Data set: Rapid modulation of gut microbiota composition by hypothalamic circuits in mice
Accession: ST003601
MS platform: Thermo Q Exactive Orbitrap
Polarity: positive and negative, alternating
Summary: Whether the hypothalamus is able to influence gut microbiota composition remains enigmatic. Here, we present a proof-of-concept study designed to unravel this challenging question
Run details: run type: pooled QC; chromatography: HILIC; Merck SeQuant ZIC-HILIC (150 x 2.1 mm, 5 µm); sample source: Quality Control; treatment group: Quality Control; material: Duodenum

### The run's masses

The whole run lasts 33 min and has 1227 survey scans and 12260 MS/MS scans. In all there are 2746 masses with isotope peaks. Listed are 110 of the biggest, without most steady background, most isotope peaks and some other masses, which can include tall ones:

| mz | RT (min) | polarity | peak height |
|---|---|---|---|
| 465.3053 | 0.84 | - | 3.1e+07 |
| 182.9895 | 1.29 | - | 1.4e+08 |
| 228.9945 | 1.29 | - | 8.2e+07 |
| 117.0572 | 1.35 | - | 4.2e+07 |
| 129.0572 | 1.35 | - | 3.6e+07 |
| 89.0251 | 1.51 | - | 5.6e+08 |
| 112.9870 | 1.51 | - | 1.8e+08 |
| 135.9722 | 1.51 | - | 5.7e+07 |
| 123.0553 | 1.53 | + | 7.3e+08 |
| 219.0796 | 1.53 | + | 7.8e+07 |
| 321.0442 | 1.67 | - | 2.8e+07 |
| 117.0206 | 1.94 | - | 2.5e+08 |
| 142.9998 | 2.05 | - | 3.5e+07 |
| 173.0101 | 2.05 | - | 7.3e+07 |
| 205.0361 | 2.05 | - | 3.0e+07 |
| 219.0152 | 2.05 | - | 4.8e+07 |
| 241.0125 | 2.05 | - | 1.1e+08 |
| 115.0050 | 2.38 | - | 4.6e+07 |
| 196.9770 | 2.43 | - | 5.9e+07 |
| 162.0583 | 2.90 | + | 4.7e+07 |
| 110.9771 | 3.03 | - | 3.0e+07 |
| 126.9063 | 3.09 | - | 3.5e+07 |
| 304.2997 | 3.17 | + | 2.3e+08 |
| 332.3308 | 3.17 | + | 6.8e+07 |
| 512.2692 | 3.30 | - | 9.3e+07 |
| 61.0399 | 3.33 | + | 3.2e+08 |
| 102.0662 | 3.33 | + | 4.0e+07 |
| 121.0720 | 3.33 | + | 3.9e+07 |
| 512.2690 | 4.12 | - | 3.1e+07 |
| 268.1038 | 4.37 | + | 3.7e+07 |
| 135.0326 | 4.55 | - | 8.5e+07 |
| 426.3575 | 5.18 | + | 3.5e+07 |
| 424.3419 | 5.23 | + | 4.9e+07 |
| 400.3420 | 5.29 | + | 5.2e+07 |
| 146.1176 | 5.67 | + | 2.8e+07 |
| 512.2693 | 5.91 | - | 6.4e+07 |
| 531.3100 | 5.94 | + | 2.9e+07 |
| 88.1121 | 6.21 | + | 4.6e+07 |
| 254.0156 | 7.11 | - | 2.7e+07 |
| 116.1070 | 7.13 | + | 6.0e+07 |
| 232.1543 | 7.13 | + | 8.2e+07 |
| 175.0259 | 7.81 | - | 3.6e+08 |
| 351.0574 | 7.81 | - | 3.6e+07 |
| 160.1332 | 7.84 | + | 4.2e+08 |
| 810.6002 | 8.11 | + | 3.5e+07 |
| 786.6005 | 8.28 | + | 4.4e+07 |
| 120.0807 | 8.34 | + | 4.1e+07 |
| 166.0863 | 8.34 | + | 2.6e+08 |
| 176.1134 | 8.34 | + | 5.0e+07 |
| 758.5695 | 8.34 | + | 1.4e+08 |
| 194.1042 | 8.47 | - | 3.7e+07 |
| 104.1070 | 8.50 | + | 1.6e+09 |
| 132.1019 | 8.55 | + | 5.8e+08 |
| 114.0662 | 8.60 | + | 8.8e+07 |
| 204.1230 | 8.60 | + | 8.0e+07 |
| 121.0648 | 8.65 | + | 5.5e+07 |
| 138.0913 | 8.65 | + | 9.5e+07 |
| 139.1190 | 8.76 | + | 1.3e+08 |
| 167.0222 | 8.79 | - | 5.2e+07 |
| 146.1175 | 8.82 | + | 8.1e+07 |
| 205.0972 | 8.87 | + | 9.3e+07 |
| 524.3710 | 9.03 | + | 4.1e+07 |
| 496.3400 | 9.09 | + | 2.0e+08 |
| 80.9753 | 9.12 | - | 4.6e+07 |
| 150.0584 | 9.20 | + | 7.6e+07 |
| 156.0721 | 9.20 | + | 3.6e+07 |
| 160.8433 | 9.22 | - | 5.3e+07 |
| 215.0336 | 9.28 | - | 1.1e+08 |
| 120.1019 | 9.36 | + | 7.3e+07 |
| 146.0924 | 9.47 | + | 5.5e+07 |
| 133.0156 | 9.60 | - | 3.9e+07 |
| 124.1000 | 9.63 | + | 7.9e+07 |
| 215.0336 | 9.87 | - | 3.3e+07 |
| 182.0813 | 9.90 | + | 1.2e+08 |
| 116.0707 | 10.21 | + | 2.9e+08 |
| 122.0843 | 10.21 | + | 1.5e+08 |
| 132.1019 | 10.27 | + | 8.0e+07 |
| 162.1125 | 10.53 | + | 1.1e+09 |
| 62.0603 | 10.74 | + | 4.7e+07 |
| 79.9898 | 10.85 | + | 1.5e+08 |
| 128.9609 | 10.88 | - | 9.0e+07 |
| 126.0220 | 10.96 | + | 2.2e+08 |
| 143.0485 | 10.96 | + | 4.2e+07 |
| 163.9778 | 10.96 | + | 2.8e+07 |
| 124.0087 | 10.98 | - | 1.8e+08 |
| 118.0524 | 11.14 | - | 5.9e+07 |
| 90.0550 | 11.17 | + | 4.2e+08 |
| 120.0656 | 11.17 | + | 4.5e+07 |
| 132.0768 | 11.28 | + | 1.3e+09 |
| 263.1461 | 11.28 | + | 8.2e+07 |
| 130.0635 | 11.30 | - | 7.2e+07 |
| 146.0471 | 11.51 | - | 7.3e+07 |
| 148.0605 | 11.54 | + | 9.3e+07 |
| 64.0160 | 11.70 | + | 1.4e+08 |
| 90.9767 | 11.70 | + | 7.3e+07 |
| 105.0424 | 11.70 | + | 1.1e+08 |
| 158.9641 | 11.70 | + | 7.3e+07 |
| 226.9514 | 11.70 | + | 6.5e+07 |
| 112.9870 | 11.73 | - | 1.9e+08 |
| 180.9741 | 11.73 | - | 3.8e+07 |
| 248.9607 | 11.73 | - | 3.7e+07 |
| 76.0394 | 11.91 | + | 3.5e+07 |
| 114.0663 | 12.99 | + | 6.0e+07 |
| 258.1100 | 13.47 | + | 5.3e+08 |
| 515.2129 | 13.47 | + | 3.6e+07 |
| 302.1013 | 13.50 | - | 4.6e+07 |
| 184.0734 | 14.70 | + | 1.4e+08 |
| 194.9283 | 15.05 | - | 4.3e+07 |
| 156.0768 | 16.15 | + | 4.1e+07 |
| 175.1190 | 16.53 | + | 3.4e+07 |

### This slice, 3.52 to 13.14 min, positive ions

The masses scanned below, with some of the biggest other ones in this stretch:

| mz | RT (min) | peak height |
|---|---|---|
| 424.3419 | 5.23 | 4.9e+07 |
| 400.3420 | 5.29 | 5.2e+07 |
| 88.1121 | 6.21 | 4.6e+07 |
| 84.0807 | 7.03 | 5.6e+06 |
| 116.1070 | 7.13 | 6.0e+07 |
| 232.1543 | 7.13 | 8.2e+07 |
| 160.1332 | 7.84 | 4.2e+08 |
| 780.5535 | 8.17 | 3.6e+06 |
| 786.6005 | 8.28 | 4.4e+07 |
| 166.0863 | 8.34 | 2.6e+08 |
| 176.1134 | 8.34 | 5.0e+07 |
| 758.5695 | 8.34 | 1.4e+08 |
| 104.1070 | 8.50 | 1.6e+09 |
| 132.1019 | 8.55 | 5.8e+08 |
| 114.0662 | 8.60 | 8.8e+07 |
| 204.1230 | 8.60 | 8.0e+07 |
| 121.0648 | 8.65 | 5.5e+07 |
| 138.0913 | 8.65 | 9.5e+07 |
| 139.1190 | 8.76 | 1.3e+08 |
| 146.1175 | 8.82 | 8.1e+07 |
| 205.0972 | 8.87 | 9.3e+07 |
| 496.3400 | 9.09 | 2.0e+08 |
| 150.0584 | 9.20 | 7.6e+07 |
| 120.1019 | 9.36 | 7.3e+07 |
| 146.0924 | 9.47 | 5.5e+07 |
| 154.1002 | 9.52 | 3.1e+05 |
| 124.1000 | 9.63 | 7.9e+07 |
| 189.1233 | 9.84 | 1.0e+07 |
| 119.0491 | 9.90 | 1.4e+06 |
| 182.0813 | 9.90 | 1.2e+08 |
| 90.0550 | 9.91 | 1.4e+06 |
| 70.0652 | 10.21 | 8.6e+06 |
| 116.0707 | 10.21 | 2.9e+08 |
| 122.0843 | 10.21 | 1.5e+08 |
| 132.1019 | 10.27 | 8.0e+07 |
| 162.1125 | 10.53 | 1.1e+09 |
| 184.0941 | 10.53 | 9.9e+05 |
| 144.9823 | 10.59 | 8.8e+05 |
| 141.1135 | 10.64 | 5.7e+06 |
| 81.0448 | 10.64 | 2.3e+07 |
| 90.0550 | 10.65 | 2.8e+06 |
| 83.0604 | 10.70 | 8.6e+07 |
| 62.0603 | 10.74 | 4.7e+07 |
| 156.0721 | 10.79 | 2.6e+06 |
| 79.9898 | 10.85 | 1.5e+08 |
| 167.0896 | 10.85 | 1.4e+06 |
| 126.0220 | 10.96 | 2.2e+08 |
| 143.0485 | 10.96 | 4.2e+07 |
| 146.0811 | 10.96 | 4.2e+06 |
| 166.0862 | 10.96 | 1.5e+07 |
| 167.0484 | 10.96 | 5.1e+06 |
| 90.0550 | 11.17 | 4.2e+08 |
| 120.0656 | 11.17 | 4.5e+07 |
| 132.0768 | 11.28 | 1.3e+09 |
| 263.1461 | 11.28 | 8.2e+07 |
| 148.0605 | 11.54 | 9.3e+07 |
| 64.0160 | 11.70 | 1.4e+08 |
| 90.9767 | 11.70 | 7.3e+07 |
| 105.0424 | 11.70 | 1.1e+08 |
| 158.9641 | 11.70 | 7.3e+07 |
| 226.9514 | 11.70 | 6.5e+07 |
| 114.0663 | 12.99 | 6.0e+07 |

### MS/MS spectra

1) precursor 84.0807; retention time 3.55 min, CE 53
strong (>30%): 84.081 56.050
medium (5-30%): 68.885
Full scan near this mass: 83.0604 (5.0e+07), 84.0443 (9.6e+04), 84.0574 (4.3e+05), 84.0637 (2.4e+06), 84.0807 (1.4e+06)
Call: Ion formula C5H10N+; adduct and structure open. A better scan would help confirm this. The spectrum may be mixed.
Peaks: 56.050: C3H6N+; 84.081: C5H10N+ (precursor)
Chance of each structure for C5H11NO [M+H-H2O]+: Isovaleramide, CC(C)CC(N)=O (0.18); N-Butylformamide, CCCCNC=O (0.04); none of these (0.78)

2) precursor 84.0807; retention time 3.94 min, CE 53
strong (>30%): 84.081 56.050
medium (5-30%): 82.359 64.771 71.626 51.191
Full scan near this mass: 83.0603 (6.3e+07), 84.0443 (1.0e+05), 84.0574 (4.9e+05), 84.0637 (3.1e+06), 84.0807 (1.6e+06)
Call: Ion formula C5H10N+; adduct and structure open. A better scan would help confirm this. The spectrum may be mixed.

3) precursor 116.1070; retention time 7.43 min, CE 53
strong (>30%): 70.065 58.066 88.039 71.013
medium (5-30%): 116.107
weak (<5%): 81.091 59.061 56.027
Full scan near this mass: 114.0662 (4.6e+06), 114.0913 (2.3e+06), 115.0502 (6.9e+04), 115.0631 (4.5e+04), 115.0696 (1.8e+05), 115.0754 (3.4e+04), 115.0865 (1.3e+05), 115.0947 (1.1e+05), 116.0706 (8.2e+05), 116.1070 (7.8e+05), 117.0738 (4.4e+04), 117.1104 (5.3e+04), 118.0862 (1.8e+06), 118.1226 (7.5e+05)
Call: Ion formula C6H14NO+; adduct and structure open. A better scan would help confirm this. The spectrum may be mixed.
Peaks: 58.066: C3H8N+; 70.065: C4H8N+; 116.107: C6H14NO+ (precursor)

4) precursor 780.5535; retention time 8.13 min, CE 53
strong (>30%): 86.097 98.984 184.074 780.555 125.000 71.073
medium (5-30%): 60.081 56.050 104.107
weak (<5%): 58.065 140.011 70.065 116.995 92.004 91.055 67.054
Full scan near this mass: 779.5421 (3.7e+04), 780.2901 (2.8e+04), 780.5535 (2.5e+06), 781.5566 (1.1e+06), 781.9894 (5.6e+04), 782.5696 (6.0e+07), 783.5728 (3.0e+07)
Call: Lipid: PC 36:5 (C44H78NO8P, [M+H]+). Sum composition; the individual chains are not resolved.
Peaks: 56.050: C3H6N+; 58.065: C3H8N+; 60.081: C3H10N+; 86.097: C5H12N+; 98.984: H4O4P+; 104.107: C5H14NO+; 125.000: C2H6O4P+; 184.074: C5H15NO4P+; 780.555: C44H79NO8P+ (precursor)

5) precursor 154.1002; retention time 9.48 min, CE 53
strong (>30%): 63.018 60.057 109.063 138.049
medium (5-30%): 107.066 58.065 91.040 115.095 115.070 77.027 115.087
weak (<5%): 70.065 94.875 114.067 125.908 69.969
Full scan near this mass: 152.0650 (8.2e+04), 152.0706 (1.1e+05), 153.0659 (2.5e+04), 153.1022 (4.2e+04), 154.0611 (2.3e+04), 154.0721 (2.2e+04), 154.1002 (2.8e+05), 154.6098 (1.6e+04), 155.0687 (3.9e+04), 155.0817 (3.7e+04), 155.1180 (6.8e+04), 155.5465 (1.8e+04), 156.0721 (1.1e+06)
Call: Unassigned.

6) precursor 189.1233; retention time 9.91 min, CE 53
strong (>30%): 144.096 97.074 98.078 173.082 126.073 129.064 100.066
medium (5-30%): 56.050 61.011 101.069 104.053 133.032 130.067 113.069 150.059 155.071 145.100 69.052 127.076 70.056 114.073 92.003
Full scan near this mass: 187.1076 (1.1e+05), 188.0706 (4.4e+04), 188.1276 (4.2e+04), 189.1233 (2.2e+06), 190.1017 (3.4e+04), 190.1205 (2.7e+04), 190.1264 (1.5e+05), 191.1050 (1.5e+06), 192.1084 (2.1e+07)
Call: Ion formula C8H17N2O3+; adduct and structure open. A better scan would help confirm this. Some main peaks are unassigned, so the spectrum may be mixed.

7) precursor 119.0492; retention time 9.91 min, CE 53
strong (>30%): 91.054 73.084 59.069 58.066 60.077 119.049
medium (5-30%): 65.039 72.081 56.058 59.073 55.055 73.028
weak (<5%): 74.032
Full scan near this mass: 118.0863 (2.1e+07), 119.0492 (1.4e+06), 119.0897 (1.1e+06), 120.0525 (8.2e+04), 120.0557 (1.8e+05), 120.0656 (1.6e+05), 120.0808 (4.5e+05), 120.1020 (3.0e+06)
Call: Ion formula C8H7O+; adduct and structure open. A better scan would help confirm this.

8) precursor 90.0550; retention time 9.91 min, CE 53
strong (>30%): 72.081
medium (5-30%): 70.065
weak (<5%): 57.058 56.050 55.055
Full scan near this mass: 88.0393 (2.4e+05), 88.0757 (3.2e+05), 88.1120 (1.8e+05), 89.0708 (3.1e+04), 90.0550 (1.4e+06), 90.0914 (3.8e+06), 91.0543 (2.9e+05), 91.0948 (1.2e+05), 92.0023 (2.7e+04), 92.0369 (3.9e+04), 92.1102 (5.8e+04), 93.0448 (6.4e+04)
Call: Ion formula C3H8NO2+; adduct and structure open. Some main peaks are unassigned, so the spectrum may be mixed. The spectrum may be mixed.

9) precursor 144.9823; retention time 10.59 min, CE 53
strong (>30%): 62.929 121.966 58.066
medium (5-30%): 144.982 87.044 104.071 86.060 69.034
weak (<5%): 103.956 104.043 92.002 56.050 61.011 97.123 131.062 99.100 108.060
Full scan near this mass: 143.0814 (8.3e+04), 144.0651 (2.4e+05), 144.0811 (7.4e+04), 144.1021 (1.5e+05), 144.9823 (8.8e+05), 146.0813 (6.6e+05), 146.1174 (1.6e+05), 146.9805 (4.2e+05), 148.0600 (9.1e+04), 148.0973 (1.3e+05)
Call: Reads as inorganic or metal-containing ion. A better scan would help confirm this.

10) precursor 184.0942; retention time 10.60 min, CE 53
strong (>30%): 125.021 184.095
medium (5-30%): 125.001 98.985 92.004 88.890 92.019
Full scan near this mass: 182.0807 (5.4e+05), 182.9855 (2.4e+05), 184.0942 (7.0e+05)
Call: Ion C7H15NNaO3+, likely [M+Na]+ of C7H15NO3; structure open. Class: Organonitrogen compounds. Another ion of the same compound would help confirm this.
Peaks: 125.021: C4H6NaO3+; 184.095: C7H15NNaO3+ (precursor)

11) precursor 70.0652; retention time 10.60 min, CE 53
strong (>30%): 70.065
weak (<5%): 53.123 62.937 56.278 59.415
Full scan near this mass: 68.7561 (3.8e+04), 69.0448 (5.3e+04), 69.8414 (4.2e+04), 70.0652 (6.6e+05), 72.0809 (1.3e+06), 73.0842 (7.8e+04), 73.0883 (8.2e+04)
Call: Ion formula C4H8N+; adduct and structure open. Possibly formed in the source.

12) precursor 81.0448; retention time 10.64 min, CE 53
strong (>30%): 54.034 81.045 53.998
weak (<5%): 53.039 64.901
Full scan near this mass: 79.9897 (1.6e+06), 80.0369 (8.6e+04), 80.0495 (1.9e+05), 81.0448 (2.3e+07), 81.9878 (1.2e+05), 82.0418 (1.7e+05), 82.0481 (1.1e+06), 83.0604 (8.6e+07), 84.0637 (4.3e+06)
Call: Ion C4H5N2+, likely [M+H]+ of C4H4N2; structure open.
Peaks: 54.034: C3H4N+; 81.045: C4H5N2+ (precursor)
Chance of each structure: Pyrimidine, c1cncnc1 as [M+H]+ (0.34); 1H-imidazol-5-ylmethanol, OCc1cnc[nH]1 as [M+H-H2O]+ (0.07); Pyrazine, c1cnccn1 as [M+H]+ (0.03); none of these (0.56)

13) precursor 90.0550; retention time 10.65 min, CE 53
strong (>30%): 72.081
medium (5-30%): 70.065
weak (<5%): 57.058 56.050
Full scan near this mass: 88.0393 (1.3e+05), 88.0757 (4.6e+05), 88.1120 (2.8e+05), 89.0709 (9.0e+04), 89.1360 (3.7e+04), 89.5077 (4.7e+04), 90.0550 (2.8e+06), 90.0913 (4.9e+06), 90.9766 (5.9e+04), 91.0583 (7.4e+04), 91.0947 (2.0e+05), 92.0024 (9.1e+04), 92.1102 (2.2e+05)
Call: Ion formula C3H8NO2+; adduct and structure open. Some main peaks are unassigned, so the spectrum may be mixed. The spectrum may be mixed.

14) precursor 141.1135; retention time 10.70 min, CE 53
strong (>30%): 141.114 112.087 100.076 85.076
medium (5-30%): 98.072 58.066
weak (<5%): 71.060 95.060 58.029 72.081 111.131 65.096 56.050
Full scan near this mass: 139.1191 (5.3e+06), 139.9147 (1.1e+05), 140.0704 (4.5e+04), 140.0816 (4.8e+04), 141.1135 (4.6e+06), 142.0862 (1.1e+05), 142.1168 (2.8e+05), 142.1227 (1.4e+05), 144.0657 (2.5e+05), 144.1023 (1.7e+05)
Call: [M+H]+ of C6H12N4, probably Methenamine, C1N2CN3CN1CN(C2)C3. Class: Diazinanes.
Peaks: 58.066: C3H8N+; 71.060: C3H7N2+; 72.081: C4H10N+; 85.076: C4H9N2+; 95.060: C5H7N2+; 98.072: C4H8N3+; 112.087: C5H10N3+; 141.114: C6H13N4+ (precursor)
Chance of each structure for C6H12N4 [M+H]+: Methenamine, C1N2CN3CN1CN(C2)C3 (0.80); none of these (0.20)

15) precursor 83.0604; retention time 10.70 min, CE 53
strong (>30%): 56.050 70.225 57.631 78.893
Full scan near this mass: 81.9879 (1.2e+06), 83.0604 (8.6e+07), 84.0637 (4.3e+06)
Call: Ion formula C4H7N2+; adduct and structure open. A better scan would help confirm this. Some main peaks are unassigned, so the spectrum may be mixed.

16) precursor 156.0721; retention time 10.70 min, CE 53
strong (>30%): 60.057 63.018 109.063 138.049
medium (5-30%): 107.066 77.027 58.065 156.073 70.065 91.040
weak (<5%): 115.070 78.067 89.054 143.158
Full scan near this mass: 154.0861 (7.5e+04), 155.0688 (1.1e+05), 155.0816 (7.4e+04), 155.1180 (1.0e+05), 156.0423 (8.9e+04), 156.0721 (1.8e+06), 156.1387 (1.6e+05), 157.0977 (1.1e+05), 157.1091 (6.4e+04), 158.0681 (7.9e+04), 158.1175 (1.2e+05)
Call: Not annotated.

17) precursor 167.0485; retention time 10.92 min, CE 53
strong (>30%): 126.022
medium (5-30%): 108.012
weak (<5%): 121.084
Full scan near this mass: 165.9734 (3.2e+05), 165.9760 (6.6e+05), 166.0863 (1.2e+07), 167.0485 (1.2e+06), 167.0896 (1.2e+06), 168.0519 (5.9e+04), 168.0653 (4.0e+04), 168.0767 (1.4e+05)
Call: Ion formula C4H11N2O3S+; adduct and structure open.
Peaks: 108.012: C2H6NO2S+; 126.022: C2H8NO3S+

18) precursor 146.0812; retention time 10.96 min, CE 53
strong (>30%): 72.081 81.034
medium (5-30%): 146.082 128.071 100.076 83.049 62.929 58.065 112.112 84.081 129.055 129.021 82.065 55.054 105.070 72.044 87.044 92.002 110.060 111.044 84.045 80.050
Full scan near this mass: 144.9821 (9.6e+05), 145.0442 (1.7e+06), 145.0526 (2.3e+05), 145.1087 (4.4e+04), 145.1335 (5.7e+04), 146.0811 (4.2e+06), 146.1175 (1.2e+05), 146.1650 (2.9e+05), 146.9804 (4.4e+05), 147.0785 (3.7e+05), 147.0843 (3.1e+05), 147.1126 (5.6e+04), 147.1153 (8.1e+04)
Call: Ion formula C6H12NO3+; adduct and structure open.
Peaks: 55.054: C4H7+; 58.065: C3H8N+; 72.044: C3H6NO+; 72.081: C4H10N+; 80.050: C5H6N+; 81.034: C5H5O+; 82.065: C5H8N+; 83.049: C5H7O+; 84.045: C4H6NO+; 84.081: C5H10N+; 87.044: C4H7O2+; 100.076: C5H10NO+; 110.060: C6H8NO+; 111.044: C6H7O2+; 128.071: C6H10NO2+; 129.055: C6H9O3+; 146.082: C6H12NO3+ (precursor)

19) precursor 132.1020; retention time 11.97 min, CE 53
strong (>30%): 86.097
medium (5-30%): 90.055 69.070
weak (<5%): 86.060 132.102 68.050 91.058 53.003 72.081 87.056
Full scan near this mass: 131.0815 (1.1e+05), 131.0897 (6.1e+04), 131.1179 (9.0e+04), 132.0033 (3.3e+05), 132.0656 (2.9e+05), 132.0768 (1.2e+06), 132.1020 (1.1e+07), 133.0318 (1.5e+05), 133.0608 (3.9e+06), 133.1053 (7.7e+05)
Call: Tentatively Leucine, CC(C)CC(N)C(=O)O or a related isomer (C6H13NO2, [M+H]+). Class: Carboxylic acids and derivatives.
Peaks: 69.070: C5H9+; 86.097: C5H12N+; 90.055: C3H8NO2+; 132.102: C6H14NO2+ (precursor)

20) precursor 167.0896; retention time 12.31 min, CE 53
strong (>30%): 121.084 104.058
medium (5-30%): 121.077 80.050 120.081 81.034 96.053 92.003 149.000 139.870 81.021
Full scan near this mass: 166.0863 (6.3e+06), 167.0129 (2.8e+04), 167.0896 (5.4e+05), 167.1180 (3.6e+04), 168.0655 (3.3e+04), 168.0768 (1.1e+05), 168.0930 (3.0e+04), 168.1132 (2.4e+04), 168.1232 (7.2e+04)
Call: Ion formula C9H12NO2+; adduct and structure open. The selected precursor is its M+1 isotope peak.

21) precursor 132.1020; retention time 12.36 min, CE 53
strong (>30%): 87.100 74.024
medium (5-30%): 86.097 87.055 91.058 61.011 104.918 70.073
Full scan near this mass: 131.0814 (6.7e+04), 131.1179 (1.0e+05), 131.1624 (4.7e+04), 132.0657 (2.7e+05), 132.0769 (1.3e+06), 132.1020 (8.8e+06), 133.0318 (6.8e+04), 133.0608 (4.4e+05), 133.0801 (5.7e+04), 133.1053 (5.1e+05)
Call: Ion C6H14NO2+, likely [M+H]+ of C6H13NO2; structure open. Some main peaks are unassigned, so the spectrum may be mixed.

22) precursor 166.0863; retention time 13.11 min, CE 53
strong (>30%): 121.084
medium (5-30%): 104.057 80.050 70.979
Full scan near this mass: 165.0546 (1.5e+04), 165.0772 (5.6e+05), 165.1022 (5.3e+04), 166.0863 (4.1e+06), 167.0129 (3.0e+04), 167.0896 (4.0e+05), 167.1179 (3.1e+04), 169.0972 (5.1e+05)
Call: Tentative composition C9H12NO2+. Some main peaks are unassigned, so the spectrum may be mixed.

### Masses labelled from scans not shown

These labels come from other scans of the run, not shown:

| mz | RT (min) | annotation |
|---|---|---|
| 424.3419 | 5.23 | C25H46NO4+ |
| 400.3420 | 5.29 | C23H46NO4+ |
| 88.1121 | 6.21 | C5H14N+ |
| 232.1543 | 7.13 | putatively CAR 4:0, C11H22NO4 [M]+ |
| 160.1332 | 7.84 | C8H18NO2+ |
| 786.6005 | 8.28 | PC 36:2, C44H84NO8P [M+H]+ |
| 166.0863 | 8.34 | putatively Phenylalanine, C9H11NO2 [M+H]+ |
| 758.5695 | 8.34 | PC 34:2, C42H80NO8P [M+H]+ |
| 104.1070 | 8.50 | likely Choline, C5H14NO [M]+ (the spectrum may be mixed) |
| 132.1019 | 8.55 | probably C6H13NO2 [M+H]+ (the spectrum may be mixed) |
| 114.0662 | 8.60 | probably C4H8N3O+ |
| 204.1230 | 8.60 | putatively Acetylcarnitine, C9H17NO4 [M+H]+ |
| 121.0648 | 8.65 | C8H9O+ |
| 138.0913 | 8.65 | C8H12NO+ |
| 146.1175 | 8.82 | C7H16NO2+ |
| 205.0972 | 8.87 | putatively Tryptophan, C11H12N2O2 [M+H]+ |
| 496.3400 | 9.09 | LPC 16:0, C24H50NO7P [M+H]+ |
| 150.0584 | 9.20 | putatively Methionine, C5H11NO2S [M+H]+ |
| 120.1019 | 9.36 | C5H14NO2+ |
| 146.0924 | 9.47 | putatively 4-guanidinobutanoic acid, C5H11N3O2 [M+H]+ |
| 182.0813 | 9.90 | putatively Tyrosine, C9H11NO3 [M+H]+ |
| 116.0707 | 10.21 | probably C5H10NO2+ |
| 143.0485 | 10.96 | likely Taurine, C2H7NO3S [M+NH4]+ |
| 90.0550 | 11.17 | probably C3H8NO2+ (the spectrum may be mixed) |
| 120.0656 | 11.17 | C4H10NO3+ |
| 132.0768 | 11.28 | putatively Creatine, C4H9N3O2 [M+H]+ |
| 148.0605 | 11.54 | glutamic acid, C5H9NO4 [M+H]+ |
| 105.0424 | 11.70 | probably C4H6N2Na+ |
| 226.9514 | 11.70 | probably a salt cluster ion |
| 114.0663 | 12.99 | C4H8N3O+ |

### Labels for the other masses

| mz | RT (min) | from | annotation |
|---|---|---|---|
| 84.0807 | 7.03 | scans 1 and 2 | probably C5H10N+ (the spectrum may be mixed) |
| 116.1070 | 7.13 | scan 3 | probably C6H14NO+ (the spectrum may be mixed) |
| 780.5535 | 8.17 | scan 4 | PC 36:5, C44H78NO8P [M+H]+ |
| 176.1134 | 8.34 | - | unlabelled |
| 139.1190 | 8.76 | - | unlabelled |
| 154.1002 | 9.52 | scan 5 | unlabelled |
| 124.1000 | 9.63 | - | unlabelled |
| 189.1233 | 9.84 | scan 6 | probably C8H17N2O3+ (the spectrum may be mixed) |
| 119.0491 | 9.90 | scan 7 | probably C8H7O+ |
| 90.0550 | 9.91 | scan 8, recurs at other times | probably C3H8NO2+ (the spectrum may be mixed) (perhaps background, or a peak's tail) |
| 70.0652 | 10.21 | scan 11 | probably C4H8N+ |
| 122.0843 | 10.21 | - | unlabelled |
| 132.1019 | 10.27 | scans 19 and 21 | tentatively Leucine or an isomer, C6H13NO2 [M+H]+ |
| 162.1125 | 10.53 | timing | probably [M+H]+ of the molecule that gives 184.0941 (C7H15NO3) |
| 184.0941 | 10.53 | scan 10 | probably C7H15NO3 [M+Na]+ |
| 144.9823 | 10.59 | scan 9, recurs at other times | probably an inorganic or metal-containing ion (perhaps background, or a peak's tail) |
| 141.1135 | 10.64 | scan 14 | likely Methenamine, C6H12N4 [M+H]+, usually a lab contaminant |
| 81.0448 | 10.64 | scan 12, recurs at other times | probably C4H4N2 [M+H]+ (perhaps background, or a peak's tail) |
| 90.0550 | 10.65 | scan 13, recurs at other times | probably C3H8NO2+ (the spectrum may be mixed) (perhaps background, or a peak's tail) |
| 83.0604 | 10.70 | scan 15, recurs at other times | probably C4H7N2+ (the spectrum may be mixed) (perhaps background, or a peak's tail) |
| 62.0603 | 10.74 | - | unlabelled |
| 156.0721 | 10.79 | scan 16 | unlabelled |
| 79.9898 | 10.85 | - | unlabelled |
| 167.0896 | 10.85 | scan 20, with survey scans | probably an isotope peak of 166.0862 |
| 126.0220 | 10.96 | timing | probably [M+H]+ of the molecule that gives 143.0485 (likely Taurine) |
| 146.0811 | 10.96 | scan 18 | C6H12NO3+ |
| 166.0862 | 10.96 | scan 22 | tentatively C9H12NO2+ (the spectrum may be mixed) |
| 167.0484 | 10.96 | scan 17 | C4H11N2O3S+ |
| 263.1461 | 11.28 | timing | probably [2M+H]+ of the molecule that gives 132.0768 (putatively Creatine) |
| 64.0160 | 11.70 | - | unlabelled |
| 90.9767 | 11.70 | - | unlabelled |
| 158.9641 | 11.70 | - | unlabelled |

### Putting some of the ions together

- At 10.53 min, 2 masses probably come from one molecule, C7H15NO3: 184.0941 [M+Na]+ and 162.1125 [M+H]+.
- At 10.96 min, 2 masses probably come from one molecule, likely Taurine (C2H7NO3S): 143.0485 [M+NH4]+ and 126.0220 [M+H]+.
- At 11.28 min, 2 masses probably come from one molecule, putatively Creatine (C4H9N3O2): 132.0768 [M+H]+ and 263.1461 [2M+H]+.